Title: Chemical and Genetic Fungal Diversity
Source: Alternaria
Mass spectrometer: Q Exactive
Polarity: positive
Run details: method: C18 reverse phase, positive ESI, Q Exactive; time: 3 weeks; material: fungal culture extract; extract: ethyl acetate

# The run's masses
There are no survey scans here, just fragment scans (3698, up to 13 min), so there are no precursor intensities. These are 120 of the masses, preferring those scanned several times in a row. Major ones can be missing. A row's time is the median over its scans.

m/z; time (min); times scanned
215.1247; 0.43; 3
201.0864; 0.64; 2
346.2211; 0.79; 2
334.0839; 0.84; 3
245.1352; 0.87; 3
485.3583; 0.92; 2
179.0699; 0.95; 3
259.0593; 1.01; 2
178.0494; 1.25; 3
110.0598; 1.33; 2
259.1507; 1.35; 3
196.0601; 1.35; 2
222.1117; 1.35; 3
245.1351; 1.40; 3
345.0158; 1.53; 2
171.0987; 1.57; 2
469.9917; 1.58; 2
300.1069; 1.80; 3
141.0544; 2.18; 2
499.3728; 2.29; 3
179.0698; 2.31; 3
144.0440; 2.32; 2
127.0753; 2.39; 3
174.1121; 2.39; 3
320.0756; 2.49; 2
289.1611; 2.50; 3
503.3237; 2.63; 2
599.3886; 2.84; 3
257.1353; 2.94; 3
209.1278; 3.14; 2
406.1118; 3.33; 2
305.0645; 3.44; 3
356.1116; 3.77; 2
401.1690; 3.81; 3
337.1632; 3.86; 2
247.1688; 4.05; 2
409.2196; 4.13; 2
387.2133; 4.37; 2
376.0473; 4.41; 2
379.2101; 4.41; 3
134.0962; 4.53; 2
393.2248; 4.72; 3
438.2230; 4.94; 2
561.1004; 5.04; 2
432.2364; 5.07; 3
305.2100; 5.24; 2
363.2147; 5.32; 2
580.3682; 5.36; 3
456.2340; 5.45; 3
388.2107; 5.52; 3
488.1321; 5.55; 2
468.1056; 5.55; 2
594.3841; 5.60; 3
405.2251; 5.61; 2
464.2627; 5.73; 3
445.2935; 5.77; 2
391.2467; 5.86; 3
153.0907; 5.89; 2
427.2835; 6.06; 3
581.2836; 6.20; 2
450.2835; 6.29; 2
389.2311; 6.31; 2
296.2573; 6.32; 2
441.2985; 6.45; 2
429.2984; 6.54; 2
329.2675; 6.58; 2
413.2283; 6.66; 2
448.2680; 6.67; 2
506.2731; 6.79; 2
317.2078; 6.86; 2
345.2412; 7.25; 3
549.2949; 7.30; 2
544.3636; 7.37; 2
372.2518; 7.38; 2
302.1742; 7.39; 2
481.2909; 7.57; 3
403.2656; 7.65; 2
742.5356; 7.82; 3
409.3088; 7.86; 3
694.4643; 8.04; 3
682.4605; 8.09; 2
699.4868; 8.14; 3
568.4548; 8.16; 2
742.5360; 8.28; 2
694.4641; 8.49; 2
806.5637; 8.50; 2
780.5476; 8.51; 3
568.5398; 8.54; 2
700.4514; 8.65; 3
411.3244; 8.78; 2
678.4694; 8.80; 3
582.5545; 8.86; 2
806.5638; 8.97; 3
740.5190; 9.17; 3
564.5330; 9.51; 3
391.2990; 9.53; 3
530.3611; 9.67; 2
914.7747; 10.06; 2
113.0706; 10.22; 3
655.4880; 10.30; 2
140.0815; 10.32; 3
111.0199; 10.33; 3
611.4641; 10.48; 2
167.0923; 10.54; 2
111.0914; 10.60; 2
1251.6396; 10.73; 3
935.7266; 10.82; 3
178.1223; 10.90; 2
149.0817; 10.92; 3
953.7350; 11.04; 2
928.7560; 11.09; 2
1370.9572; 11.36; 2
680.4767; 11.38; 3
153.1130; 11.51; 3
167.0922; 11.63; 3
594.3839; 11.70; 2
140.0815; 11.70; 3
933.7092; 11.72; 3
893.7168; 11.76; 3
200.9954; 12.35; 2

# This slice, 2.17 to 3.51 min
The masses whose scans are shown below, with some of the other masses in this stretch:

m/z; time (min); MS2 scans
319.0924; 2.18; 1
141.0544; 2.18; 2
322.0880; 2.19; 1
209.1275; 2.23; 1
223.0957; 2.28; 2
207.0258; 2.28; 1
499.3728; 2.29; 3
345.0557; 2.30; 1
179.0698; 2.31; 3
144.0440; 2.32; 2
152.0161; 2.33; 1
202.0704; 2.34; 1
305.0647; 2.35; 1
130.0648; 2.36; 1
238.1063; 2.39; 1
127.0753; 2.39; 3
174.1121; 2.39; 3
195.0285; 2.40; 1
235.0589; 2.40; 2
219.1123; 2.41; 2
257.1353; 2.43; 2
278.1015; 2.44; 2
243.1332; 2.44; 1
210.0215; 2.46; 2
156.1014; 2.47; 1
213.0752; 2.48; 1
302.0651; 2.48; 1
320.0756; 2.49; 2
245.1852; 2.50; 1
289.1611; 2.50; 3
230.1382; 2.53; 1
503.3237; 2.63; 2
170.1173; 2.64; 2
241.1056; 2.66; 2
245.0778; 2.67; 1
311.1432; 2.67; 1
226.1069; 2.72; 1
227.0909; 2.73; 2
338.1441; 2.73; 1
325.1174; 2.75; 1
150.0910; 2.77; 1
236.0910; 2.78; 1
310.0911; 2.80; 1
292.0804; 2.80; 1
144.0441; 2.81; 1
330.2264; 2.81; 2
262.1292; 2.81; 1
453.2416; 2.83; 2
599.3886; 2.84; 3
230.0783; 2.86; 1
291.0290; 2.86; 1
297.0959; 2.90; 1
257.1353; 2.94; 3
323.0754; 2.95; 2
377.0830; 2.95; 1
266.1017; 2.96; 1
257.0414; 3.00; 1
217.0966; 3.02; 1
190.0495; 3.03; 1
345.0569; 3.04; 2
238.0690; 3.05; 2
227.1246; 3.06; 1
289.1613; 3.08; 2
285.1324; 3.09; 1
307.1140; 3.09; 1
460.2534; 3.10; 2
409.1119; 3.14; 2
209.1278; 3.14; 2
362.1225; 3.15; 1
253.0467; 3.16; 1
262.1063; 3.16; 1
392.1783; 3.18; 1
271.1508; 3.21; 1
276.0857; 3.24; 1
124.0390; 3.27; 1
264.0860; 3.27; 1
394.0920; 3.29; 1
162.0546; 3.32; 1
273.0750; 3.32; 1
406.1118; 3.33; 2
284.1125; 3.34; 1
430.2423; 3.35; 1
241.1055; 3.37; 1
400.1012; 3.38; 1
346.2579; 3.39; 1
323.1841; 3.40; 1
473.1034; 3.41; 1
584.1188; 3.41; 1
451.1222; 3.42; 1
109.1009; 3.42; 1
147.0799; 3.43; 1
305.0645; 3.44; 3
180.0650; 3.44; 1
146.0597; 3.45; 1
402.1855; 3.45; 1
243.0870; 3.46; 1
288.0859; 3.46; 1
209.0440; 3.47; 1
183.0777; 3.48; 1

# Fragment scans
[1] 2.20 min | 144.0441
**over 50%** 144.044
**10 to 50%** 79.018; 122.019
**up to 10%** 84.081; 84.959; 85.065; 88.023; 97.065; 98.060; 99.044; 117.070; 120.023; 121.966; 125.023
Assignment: Tentative composition C9H6NO+. Another ion of the same compound would help confirm this.

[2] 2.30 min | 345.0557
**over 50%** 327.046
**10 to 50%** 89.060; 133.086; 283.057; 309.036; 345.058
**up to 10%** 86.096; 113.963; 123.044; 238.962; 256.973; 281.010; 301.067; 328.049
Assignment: Likely formula C15H14O8 ([M+Na]+, ion C15H14NaO8+). Confidence 0.85.
Peak assignments:
  89.060: C4H9O2+
  123.044: C7H7O2+
  283.057: C14H12NaO5+ loss of CH2O3
  301.067: C14H14NaO6+ loss of CO2
  327.046: C15H12NaO7+ loss of H2O
  345.058: C15H14NaO8+ precursor

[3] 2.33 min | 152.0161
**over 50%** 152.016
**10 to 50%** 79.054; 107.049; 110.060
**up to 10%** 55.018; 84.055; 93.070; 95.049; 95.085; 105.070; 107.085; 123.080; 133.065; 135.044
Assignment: Unassigned.

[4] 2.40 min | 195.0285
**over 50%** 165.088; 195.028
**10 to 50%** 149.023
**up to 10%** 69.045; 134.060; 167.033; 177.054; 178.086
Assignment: Neutral losses: CH2O2 to 149.023.

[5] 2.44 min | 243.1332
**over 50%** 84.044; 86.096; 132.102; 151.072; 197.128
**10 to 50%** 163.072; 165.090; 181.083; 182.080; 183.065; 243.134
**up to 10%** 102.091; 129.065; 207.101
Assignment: Likely formula C11H18N2O4 ([M+H]+, ion C11H19N2O4+). Confidence 0.84.
Ranked candidates for C11H18N2O4 [M+H]+:
  Pyroglutamylleucine, CC(C)CC(NC(=O)C1CCC(=O)N1)C(=O)O, p=14%
  PyroglutamylIsoleucine, CCC(C)C(NC(=O)C1CCC(=O)N1)C(=O)O, p=6%
  other, p=80%
Peak assignments:
  84.044: C4H6NO+
  86.096: C5H12N+
  102.091: C5H12NO+
  129.065: C5H9N2O2+
  132.102: C6H14NO2+
  165.090: C10H13O2+ loss of CH6N2O2
  182.080: C9H12NO3+ loss of C2H7NO
  183.065: C9H11O4+ loss of C2H8N2
  197.128: C10H17N2O2+ loss of CH2O2
  243.134: C11H19N2O4+ precursor

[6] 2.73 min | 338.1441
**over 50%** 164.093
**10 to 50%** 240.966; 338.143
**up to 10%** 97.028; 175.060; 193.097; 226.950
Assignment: Likely formula C14H19N5O5 ([M+H]+, ion C14H20N5O5+). Confidence 0.80. Likely class: Purine nucleosides.
Peak assignments:
  97.028: C5H5O2+
  164.093: C7H10N5+
  193.097: C10H13N2O2+
  338.143: C14H20N5O5+ precursor

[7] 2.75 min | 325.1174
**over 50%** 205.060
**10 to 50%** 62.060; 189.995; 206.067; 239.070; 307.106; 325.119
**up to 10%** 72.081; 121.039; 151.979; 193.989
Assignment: Likely formula C18H16N2O4 ([M+H]+, ion C18H17N2O4+). Confidence 0.77.
Peak assignments:
  62.060: C2H8NO+
  72.081: C4H10N+
  121.039: C6H5N2O+
  205.060: C10H9N2O3+
  206.067: C10H10N2O3+•
  239.070: C15H11O3+ loss of C3H6N2O
  307.106: C18H15N2O3+ loss of H2O
  325.119: C18H17N2O4+ precursor

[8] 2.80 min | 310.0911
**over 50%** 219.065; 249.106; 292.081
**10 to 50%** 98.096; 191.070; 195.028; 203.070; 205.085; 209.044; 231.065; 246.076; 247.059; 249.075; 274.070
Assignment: Ion formula C14H16NO7+; adduct and structure open. Confidence 0.99.
Peak assignments:
  98.096: C6H12N+
  191.070: C11H11O3+
  195.028: C9H7O5+
  203.070: C12H11O3+
  205.085: C12H13O3+
  209.044: C10H9O5+
  219.065: C12H11O4+ loss of C2H5NO3
  231.065: C13H11O4+ loss of CH5NO3
  246.076: C13H12NO4+ loss of CH2O2 + H2O
  247.059: C13H11O5+ loss of CH5NO2
  249.075: C13H13O5+ loss of CH3NO2
  274.070: C14H12NO5+ loss of 2 H2O
  292.081: C14H14NO6+ loss of H2O

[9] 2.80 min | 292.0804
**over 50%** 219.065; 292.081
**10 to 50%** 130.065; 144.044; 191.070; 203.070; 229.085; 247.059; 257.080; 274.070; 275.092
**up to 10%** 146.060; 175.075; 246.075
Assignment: Likely formula C14H13NO6 ([M+H]+, ion C14H14NO6+). Confidence 0.84.
Peak assignments:
  130.065: C9H8N+
  144.044: C9H6NO+
  146.060: C9H8NO+
  175.075: C11H11O2+
  191.070: C11H11O3+
  203.070: C12H11O3+ loss of C2H3NO3
  219.065: C12H11O4+ loss of C2H3NO2
  246.075: C13H12NO4+ loss of CH2O2
  247.059: C13H11O5+ loss of CH3NO
  274.070: C14H12NO5+ loss of H2O
  292.081: C14H14NO6+ precursor

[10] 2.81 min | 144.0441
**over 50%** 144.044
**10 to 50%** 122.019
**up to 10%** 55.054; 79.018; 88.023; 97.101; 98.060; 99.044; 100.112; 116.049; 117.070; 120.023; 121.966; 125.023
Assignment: Tentative composition C9H6NO+. This spectrum alone may not be enough to confirm it.

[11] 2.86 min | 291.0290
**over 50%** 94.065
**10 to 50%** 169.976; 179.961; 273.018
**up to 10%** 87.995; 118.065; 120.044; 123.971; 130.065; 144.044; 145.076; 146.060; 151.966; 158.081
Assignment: Likely formula C11H12Cl2N2O3 ([M+H]+, ion C11H13Cl2N2O3+). Confidence 0.94.
Ranked candidates for C11H12Cl2N2O3 [M+H]+:
  Nc1ccc(C(=O)C(CO)NC(=O)C(Cl)Cl)cc1, p=13%
  O=C(NC(CO)C(=O)Nc1ccccc1)C(Cl)Cl (in silico), p=11%
  other, p=76%
Peak assignments:
  87.995: C3H3ClN+
  94.065: C6H8N+
  118.065: C8H8N+
  120.044: C7H6NO+
  123.971: C3H4Cl2N+
  130.065: C9H8N+
  144.044: C9H6NO+
  145.076: C9H9N2+
  146.060: C9H8NO+
  151.966: C4H4Cl2NO+
  158.081: C7H12NO3+
  169.976: C4H6Cl2NO2+
  179.961: C5H4Cl2NO2+
  273.018: C11H11Cl2N2O2+ loss of H2O

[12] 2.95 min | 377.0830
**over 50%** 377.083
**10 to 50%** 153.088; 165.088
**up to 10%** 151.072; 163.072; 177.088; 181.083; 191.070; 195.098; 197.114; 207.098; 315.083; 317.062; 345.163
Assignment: Likely formula C16H18O9 ([M+Na]+, ion C16H18NaO9+). Confidence 0.93.
Peak assignments:
  151.072: C7H12NaO2+
  163.072: C8H12NaO2+
  165.088: C8H14NaO2+
  177.088: C9H14NaO2+
  181.083: C8H14NaO3+
  191.070: C11H11O3+
  315.083: C15H16NaO6+ loss of CH2O3
  317.062: C14H14NaO7+ loss of C2H4O2
  377.083: C16H18NaO9+ precursor

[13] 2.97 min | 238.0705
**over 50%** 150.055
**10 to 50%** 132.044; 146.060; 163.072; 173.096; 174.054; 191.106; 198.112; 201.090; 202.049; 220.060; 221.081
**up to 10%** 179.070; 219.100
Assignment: Likely formula C11H11NO5 ([M+H]+, ion C11H12NO5+). Confidence 0.72.
Peak assignments:
  132.044: C8H6NO+
  146.060: C9H8NO+ loss of C2H4O4
  150.055: C8H8NO2+ loss of C3H4O3
  174.054: C10H8NO2+ loss of CH2O2 + H2O
  179.070: C10H11O3+ loss of CHNO2
  202.049: C11H8NO3+ loss of 2 H2O
  220.060: C11H10NO4+ loss of H2O

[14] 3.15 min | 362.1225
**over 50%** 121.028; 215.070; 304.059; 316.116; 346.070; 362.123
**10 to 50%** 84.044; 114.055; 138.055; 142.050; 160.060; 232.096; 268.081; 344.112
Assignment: Likely formula C18H19NO7 ([M+H]+, ion C18H20NO7+). Confidence 0.93.
Peak assignments:
  84.044: C4H6NO+
  114.055: C5H8NO2+
  121.028: C7H5O2+
  138.055: C7H8NO2+
  142.050: C6H8NO3+
  160.060: C6H10NO4+
  215.070: C13H11O3+
  232.096: C13H14NO3+
  268.081: C12H14NO6+ loss of C6H6O
  316.116: C17H18NO5+ loss of CH2O2
  344.112: C18H18NO6+ loss of H2O
  362.123: C18H20NO7+ precursor

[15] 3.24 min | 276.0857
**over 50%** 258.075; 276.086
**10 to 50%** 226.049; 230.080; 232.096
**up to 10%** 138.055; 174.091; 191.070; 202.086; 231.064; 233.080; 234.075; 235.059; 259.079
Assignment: Ion formula C14H14NO5+; adduct and structure open. Confidence 0.99.
Peak assignments:
  138.055: C7H8NO2+
  174.091: C11H12NO+
  191.070: C11H11O3+ loss of C3H3NO2
  202.086: C12H12NO2+ loss of C2H2O3
  226.049: C13H8NO3+
  230.080: C13H12NO3+ loss of CH2O2
  231.064: C13H11O4+ loss of CH3NO
  232.096: C13H14NO3+ loss of CO2
  233.080: C13H13O4+ loss of HNCO
  234.075: C12H12NO4+ loss of C2H2O
  235.059: C12H11O5+ loss of C2H3N
  258.075: C14H12NO4+ loss of H2O
  276.086: C14H14NO5+ precursor

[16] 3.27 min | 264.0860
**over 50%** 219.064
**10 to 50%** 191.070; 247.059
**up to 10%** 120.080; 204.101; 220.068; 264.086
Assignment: Tentative composition C13H14NO5+. Confidence 0.76.
Peak assignments:
  120.080: C8H10N+
  191.070: C11H11O3+ loss of C2H3NO2
  219.064: C12H11O4+ loss of CH3NO
  247.059: C13H11O5+ loss of NH3
  264.086: C13H14NO5+ precursor

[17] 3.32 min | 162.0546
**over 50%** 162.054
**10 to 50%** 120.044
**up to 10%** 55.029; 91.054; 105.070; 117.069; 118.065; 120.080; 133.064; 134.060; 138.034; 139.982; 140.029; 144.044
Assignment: Ion formula C9H8NO2+; adduct and structure open. Confidence 0.96.
Peak assignments:
  91.054: C7H7+ loss of C2HNO2
  118.065: C8H8N+ loss of CO2
  120.044: C7H6NO+ loss of C2H2O
  134.060: C8H8NO+ loss of CO
  144.044: C9H6NO+ loss of H2O
  162.054: C9H8NO2+ precursor

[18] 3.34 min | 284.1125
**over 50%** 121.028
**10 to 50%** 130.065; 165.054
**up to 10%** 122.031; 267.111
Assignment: Likely formula C13H17NO6 ([M+H]+, ion C13H18NO6+). This scan alone may not settle the call. Confidence 0.83.
Ranked candidates for C13H17NO6 [M+H]+:
  2-[(3,5-dimethoxybenzoyl)amino]-3-hydroxybutanoic acid, COc1cc(OC)cc(C(=O)NC(C(=O)O)C(C)O)c1 (in silico), p=5%
  2-[(3,4-dimethoxybenzoyl)amino]-3-hydroxybutanoic acid, COc1ccc(C(=O)NC(C(=O)O)C(C)O)cc1OC, p=5%
  other, p=90%
Peak assignments:
  121.028: C7H5O2+
  130.065: C9H8N+
  165.054: C9H9O3+

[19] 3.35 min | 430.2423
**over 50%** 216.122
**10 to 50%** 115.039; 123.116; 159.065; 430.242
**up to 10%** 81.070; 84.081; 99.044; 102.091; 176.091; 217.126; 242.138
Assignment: Ion formula C21H36NO8+; adduct and structure open. Confidence 0.99.
Peak assignments:
  81.070: C6H9+
  84.081: C5H10N+
  99.044: C5H7O2+
  102.091: C5H12NO+
  115.039: C5H7O3+
  123.116: C9H15+
  159.065: C7H11O4+
  176.091: C7H14NO4+
  216.122: C10H18NO4+
  242.138: C12H20NO4+
  430.242: C21H36NO8+ precursor

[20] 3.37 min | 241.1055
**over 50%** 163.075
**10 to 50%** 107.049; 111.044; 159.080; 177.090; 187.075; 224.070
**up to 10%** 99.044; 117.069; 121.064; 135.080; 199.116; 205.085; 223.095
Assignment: Likely formula C12H16O5 ([M+H]+, ion C12H17O5+). Confidence 0.91.
Peak assignments:
  99.044: C5H7O2+
  107.049: C7H7O+
  111.044: C6H7O2+
  117.069: C9H9+
  121.064: C8H9O+
  135.080: C9H11O+
  159.080: C11H11O+
  163.075: C10H11O2+ loss of C2H6O3
  177.090: C11H13O2+ loss of CH2O2 + H2O
  187.075: C12H11O2+ loss of 3 H2O
  205.085: C12H13O3+ loss of 2 H2O
  223.095: C12H15O4+ loss of H2O

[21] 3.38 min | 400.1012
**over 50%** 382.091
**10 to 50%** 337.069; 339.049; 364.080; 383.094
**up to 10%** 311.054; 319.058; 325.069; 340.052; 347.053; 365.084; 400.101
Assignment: Likely formula C20H17NO8 ([M+H]+, ion C20H18NO8+). Confidence 0.95.
Peak assignments:
  311.054: C17H11O6+ loss of C3H7NO2
  319.058: C19H11O5+
  325.069: C18H13O6+ loss of C2H5NO2
  337.069: C19H13O6+ loss of CH5NO2
  339.049: C18H11O7+ loss of C2H7NO
  347.053: C20H11O6+ loss of 2 H2O + NH3
  364.080: C20H14NO6+ loss of 2 H2O
  382.091: C20H16NO7+ loss of H2O
  400.101: C20H18NO8+ precursor

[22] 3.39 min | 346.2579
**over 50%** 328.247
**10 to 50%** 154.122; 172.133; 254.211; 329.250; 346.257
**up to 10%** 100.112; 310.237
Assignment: Likely formula C18H35NO5 ([M+H]+, ion C18H36NO5+). Confidence 0.97.
Peak assignments:
  100.112: C6H14N+
  154.122: C9H16NO+
  172.133: C9H18NO2+
  254.211: C15H28NO2+ loss of C3H8O3
  310.237: C18H32NO3+ loss of 2 H2O
  328.247: C18H34NO4+ loss of H2O
  346.257: C18H36NO5+ precursor

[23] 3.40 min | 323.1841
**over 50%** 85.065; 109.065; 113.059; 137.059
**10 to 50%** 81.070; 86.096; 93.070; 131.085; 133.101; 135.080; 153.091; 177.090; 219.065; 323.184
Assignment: Formula only (level 4): ion C18H27O5+; adduct uncertain.
Peak assignments:
  81.070: C6H9+
  85.065: C5H9O+
  93.070: C7H9+
  109.065: C7H9O+
  113.059: C6H9O2+
  131.085: C10H11+
  133.101: C10H13+
  135.080: C9H11O+
  137.059: C8H9O2+
  153.091: C9H13O2+
  177.090: C11H13O2+
  323.184: C18H27O5+ precursor

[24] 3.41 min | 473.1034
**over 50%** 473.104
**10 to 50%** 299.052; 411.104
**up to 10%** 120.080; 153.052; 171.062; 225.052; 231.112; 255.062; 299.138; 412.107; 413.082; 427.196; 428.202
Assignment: Neutral losses: C2H4O2 to 413.082. Fragments with one fitting formula: 120.080 C8H10N+. Often a marker: 120.080 (phenylalanine immonium); isomers are possible.

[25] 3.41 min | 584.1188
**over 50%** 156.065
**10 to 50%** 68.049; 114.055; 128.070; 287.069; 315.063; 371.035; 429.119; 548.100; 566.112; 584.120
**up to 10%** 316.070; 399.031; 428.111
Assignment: Fragments with one fitting formula: 156.065 C7H10NO3+, 128.070 C6H10NO2+, 114.055 C5H8NO2+, 68.049 C4H6N+.

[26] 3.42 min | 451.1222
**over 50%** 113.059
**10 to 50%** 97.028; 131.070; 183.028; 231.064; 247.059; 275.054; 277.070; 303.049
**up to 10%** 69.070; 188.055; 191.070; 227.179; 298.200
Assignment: Likely formula C21H22O11 ([M+H]+, ion C21H23O11+). Confidence 0.84.
Peak assignments:
  69.070: C5H9+
  97.028: C5H5O2+
  113.059: C6H9O2+
  131.070: C6H11O3+
  183.028: C8H7O5+
  191.070: C11H11O3+
  231.064: C13H11O4+
  247.059: C13H11O5+
  275.054: C14H11O6+
  277.070: C14H13O6+
  303.049: C15H11O7+

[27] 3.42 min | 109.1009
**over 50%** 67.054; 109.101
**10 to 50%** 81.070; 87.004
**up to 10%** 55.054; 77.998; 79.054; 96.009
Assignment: Ion formula C8H13+; adduct and structure open. Confidence 1.00.
Peak assignments:
  55.054: C4H7+ loss of C4H6
  67.054: C5H7+ loss of C3H6
  79.054: C6H7+ loss of C2H6
  81.070: C6H9+ loss of C2H4
  109.101: C8H13+ precursor

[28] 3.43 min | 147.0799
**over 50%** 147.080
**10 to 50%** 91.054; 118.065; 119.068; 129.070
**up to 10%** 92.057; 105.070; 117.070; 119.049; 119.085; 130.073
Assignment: Ion formula C10H11O+; adduct and structure open. Confidence 1.00.
Peak assignments:
  91.054: C7H7+ loss of C3H4O
  105.070: C8H9+ loss of C2H2O
  117.070: C9H9+ loss of CH2O
  119.049: C8H7O+ loss of C2H4
  119.085: C9H11+ loss of CO
  129.070: C10H9+ loss of H2O
  147.080: C10H11O+ precursor

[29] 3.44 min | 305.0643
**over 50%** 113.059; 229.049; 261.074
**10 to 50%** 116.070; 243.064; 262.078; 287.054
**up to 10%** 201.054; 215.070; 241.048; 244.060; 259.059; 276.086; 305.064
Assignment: Likely formula C15H12O7 ([M+H]+, ion C15H13O7+). Confidence 0.96.
Peak assignments:
  201.054: C12H9O3+
  215.070: C13H11O3+ loss of C2H2O4
  229.049: C13H9O4+ loss of C2H4O3
  241.048: C14H9O4+ loss of CH2O2 + H2O
  243.064: C14H11O4+ loss of CH2O3
  259.059: C14H11O5+ loss of CH2O2
  261.074: C14H13O5+ loss of CO2
  287.054: C15H11O6+ loss of H2O
  305.064: C15H13O7+ precursor

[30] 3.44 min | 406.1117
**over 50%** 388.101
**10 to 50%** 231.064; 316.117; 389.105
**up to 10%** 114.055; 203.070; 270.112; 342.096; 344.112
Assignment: Tentative composition C19H20NO9+. Confidence 0.79.
Peak assignments:
  114.055: C5H8NO2+
  203.070: C12H11O3+
  231.064: C13H11O4+
  270.112: C16H16NO3+
  316.117: C17H18NO5+ loss of C2H2O4
  342.096: C18H16NO6+ loss of CH2O2 + H2O
  344.112: C18H18NO6+ loss of CH2O3
  388.101: C19H18NO8+ loss of H2O

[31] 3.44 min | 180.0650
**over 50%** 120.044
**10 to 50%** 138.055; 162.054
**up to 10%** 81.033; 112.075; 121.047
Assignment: Likely formula C9H9NO3 ([M+H]+, ion C9H10NO3+). Confidence 0.98.
Ranked candidates for C9H9NO3 [M+H]+:
  N-Acetylanthranilic acid, CC(=O)Nc1ccccc1C(=O)O, p=52%
  1-(3-hydroxy-3H-2,1-benzoxazol-1-yl)ethanone, CC(=O)N1OC(O)c2ccccc21, p=7%
  other, p=41%
Peak assignments:
  81.033: C5H5O+ loss of C4H5NO2
  120.044: C7H6NO+ loss of C2H4O2
  138.055: C7H8NO2+ loss of C2H2O
  162.054: C9H8NO2+ loss of H2O

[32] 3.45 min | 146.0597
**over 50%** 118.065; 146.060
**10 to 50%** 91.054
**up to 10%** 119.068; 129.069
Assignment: Ion formula C9H8NO+; adduct and structure open. Confidence 1.00.
Peak assignments:
  91.054: C7H7+ loss of C2HNO
  118.065: C8H8N+ loss of CO
  146.060: C9H8NO+ precursor

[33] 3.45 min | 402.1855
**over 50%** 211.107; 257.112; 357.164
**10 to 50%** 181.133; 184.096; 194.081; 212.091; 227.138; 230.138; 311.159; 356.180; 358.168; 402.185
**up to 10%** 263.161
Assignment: Likely formula C17H27N3O8 ([M+H]+, ion C17H28N3O8+). Confidence 0.85.
Peak assignments:
  181.133: C10H17N2O+
  184.096: C9H14NO3+
  194.081: C10H12NO3+
  211.107: C10H15N2O3+
  212.091: C10H14NO4+
  227.138: C11H19N2O3+
  230.138: C11H20NO4+
  257.112: C11H17N2O5+
  311.159: C15H23N2O5+ loss of C2H5NO3
  356.180: C16H26N3O6+ loss of CH2O2
  357.164: C16H25N2O7+ loss of CH3NO
  402.185: C17H28N3O8+ precursor

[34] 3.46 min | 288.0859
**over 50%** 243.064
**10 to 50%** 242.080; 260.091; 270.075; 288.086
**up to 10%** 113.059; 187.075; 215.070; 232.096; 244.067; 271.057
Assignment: Likely formula C15H13NO5 ([M+H]+, ion C15H14NO5+). Confidence 0.86.
Peak assignments:
  113.059: C6H9O2+
  187.075: C12H11O2+
  215.070: C13H11O3+ loss of C2H3NO2
  232.096: C13H14NO3+ loss of C2O2
  242.080: C14H12NO3+ loss of CH2O2
  243.064: C14H11O4+ loss of CH3NO
  260.091: C14H14NO4+ loss of CO
  270.075: C15H12NO4+ loss of H2O
  288.086: C15H14NO5+ precursor

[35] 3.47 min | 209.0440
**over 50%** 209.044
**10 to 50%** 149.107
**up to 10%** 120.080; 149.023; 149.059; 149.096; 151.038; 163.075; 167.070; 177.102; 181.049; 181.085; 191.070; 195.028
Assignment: Neutral losses: CO to 181.049, C2H4O2 to 149.023.

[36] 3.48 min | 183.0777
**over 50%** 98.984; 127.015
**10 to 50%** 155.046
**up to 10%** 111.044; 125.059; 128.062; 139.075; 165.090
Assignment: C6H15O4P, seen as [M+H]+; assigned to Triethyl phosphate, CCOP(=O)(OCC)OCC. Confidence 0.96.
Ranked candidates for C6H15O4P [M+H]+:
  Triethyl phosphate, CCOP(=O)(OCC)OCC, p=96%
  other, p=4%
Peak assignments:
  98.984: H4O4P+ loss of C6H12
  127.015: C2H8O4P+ loss of C4H8
  155.046: C4H12O4P+ loss of C2H4

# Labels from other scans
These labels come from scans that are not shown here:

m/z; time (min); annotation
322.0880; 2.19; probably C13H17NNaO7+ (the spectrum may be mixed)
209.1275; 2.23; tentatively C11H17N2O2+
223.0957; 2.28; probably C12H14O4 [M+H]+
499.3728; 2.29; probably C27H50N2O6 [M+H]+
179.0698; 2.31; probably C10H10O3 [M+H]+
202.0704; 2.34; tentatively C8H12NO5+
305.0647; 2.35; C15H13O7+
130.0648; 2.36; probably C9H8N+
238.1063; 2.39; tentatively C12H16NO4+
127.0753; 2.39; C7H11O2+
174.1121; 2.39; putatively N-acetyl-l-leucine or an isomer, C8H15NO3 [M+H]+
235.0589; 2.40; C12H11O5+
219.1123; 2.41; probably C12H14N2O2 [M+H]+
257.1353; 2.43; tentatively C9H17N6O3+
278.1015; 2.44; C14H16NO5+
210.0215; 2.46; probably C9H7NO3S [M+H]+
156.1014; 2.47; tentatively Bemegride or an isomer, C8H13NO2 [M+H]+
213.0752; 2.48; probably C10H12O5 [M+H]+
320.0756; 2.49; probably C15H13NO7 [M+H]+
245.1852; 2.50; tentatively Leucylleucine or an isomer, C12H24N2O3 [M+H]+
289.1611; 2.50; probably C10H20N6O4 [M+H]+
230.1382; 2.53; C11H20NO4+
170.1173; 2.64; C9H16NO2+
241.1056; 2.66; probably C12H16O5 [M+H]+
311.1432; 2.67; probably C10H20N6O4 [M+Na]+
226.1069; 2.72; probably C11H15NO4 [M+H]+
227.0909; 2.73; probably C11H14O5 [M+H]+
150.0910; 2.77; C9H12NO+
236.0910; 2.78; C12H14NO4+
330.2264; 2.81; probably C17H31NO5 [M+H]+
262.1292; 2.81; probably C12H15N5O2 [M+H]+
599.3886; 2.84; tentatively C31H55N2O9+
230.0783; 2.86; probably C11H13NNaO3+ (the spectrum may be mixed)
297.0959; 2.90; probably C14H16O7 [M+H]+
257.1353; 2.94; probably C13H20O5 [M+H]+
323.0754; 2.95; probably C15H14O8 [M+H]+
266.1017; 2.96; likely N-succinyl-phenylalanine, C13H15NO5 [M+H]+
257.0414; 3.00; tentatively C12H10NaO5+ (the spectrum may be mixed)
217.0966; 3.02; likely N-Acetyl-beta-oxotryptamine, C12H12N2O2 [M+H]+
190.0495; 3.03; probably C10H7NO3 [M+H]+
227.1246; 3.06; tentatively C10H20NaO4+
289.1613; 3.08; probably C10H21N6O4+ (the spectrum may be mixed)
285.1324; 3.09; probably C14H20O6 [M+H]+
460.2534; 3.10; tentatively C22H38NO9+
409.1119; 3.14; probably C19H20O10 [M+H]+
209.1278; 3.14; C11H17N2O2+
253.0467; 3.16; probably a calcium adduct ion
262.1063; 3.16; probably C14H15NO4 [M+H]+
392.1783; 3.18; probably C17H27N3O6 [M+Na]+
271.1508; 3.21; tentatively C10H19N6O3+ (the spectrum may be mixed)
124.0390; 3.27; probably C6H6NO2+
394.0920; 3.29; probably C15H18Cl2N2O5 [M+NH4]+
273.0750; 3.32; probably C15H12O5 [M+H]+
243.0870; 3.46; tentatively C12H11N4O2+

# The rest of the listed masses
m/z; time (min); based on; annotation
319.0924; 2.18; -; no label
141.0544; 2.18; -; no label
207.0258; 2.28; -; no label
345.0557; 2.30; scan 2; probably C15H14O8 [M+Na]+
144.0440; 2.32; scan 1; tentatively C9H6NO+
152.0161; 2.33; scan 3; no label
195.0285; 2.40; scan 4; no label
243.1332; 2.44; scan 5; probably C11H18N2O4 [M+H]+
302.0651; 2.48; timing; probably [M+H-H2O]+ of the molecule that gives 320.0756 (C15H13NO7)
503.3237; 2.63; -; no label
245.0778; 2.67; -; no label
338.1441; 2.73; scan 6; probably C14H19N5O5 [M+H]+
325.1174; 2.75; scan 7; probably C18H16N2O4 [M+H]+
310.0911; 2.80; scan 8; C14H16NO7+
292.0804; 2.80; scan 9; probably C14H13NO6 [M+H]+
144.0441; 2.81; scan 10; tentatively C9H6NO+
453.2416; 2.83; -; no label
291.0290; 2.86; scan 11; probably C11H12Cl2N2O3 [M+H]+
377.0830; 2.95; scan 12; probably C16H18O9 [M+Na]+
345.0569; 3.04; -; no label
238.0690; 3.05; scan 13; probably C11H11NO5 [M+H]+
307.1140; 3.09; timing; probably [M+Na]+ of the molecule that gives 285.1324 (C14H20O6)
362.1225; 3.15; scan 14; probably C18H19NO7 [M+H]+
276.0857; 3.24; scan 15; C14H14NO5+
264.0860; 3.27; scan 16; tentatively C13H14NO5+
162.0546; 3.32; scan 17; C9H8NO2+
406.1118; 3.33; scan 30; tentatively C19H20NO9+
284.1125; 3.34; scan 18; probably C13H17NO6 [M+H]+
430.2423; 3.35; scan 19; C21H36NO8+
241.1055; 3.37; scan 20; probably C12H16O5 [M+H]+
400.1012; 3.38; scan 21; probably C20H17NO8 [M+H]+
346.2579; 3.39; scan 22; probably C18H35NO5 [M+H]+
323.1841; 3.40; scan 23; C18H27O5+
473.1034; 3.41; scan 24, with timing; probably [M+Na]+ of the molecule that gives 451.1222 (C21H22O11)
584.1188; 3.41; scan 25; no label
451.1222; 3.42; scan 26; probably C21H22O11 [M+H]+
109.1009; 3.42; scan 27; C8H13+
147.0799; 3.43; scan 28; C10H11O+
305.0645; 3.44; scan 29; probably C15H12O7 [M+H]+
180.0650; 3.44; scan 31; probably C9H9NO3 [M+H]+
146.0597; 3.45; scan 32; C9H8NO+
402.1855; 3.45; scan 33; probably C17H27N3O8 [M+H]+
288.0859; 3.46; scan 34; probably C15H13NO5 [M+H]+
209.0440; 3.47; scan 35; no label
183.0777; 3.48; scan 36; Triethyl phosphate, C6H15O4P [M+H]+, usually a lab contaminant

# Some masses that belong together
- At 2.49 min, 2 masses probably come from one molecule, C15H13NO7: 320.0756 [M+H]+ and 302.0651 [M+H-H2O]+.
- At 3.09 min, 2 masses probably come from one molecule, C14H20O6: 285.1324 [M+H]+ and 307.1140 [M+Na]+.
- At 3.42 min, 2 masses probably come from one molecule, C21H22O11: 451.1222 [M+H]+ and 473.1034 [M+Na]+.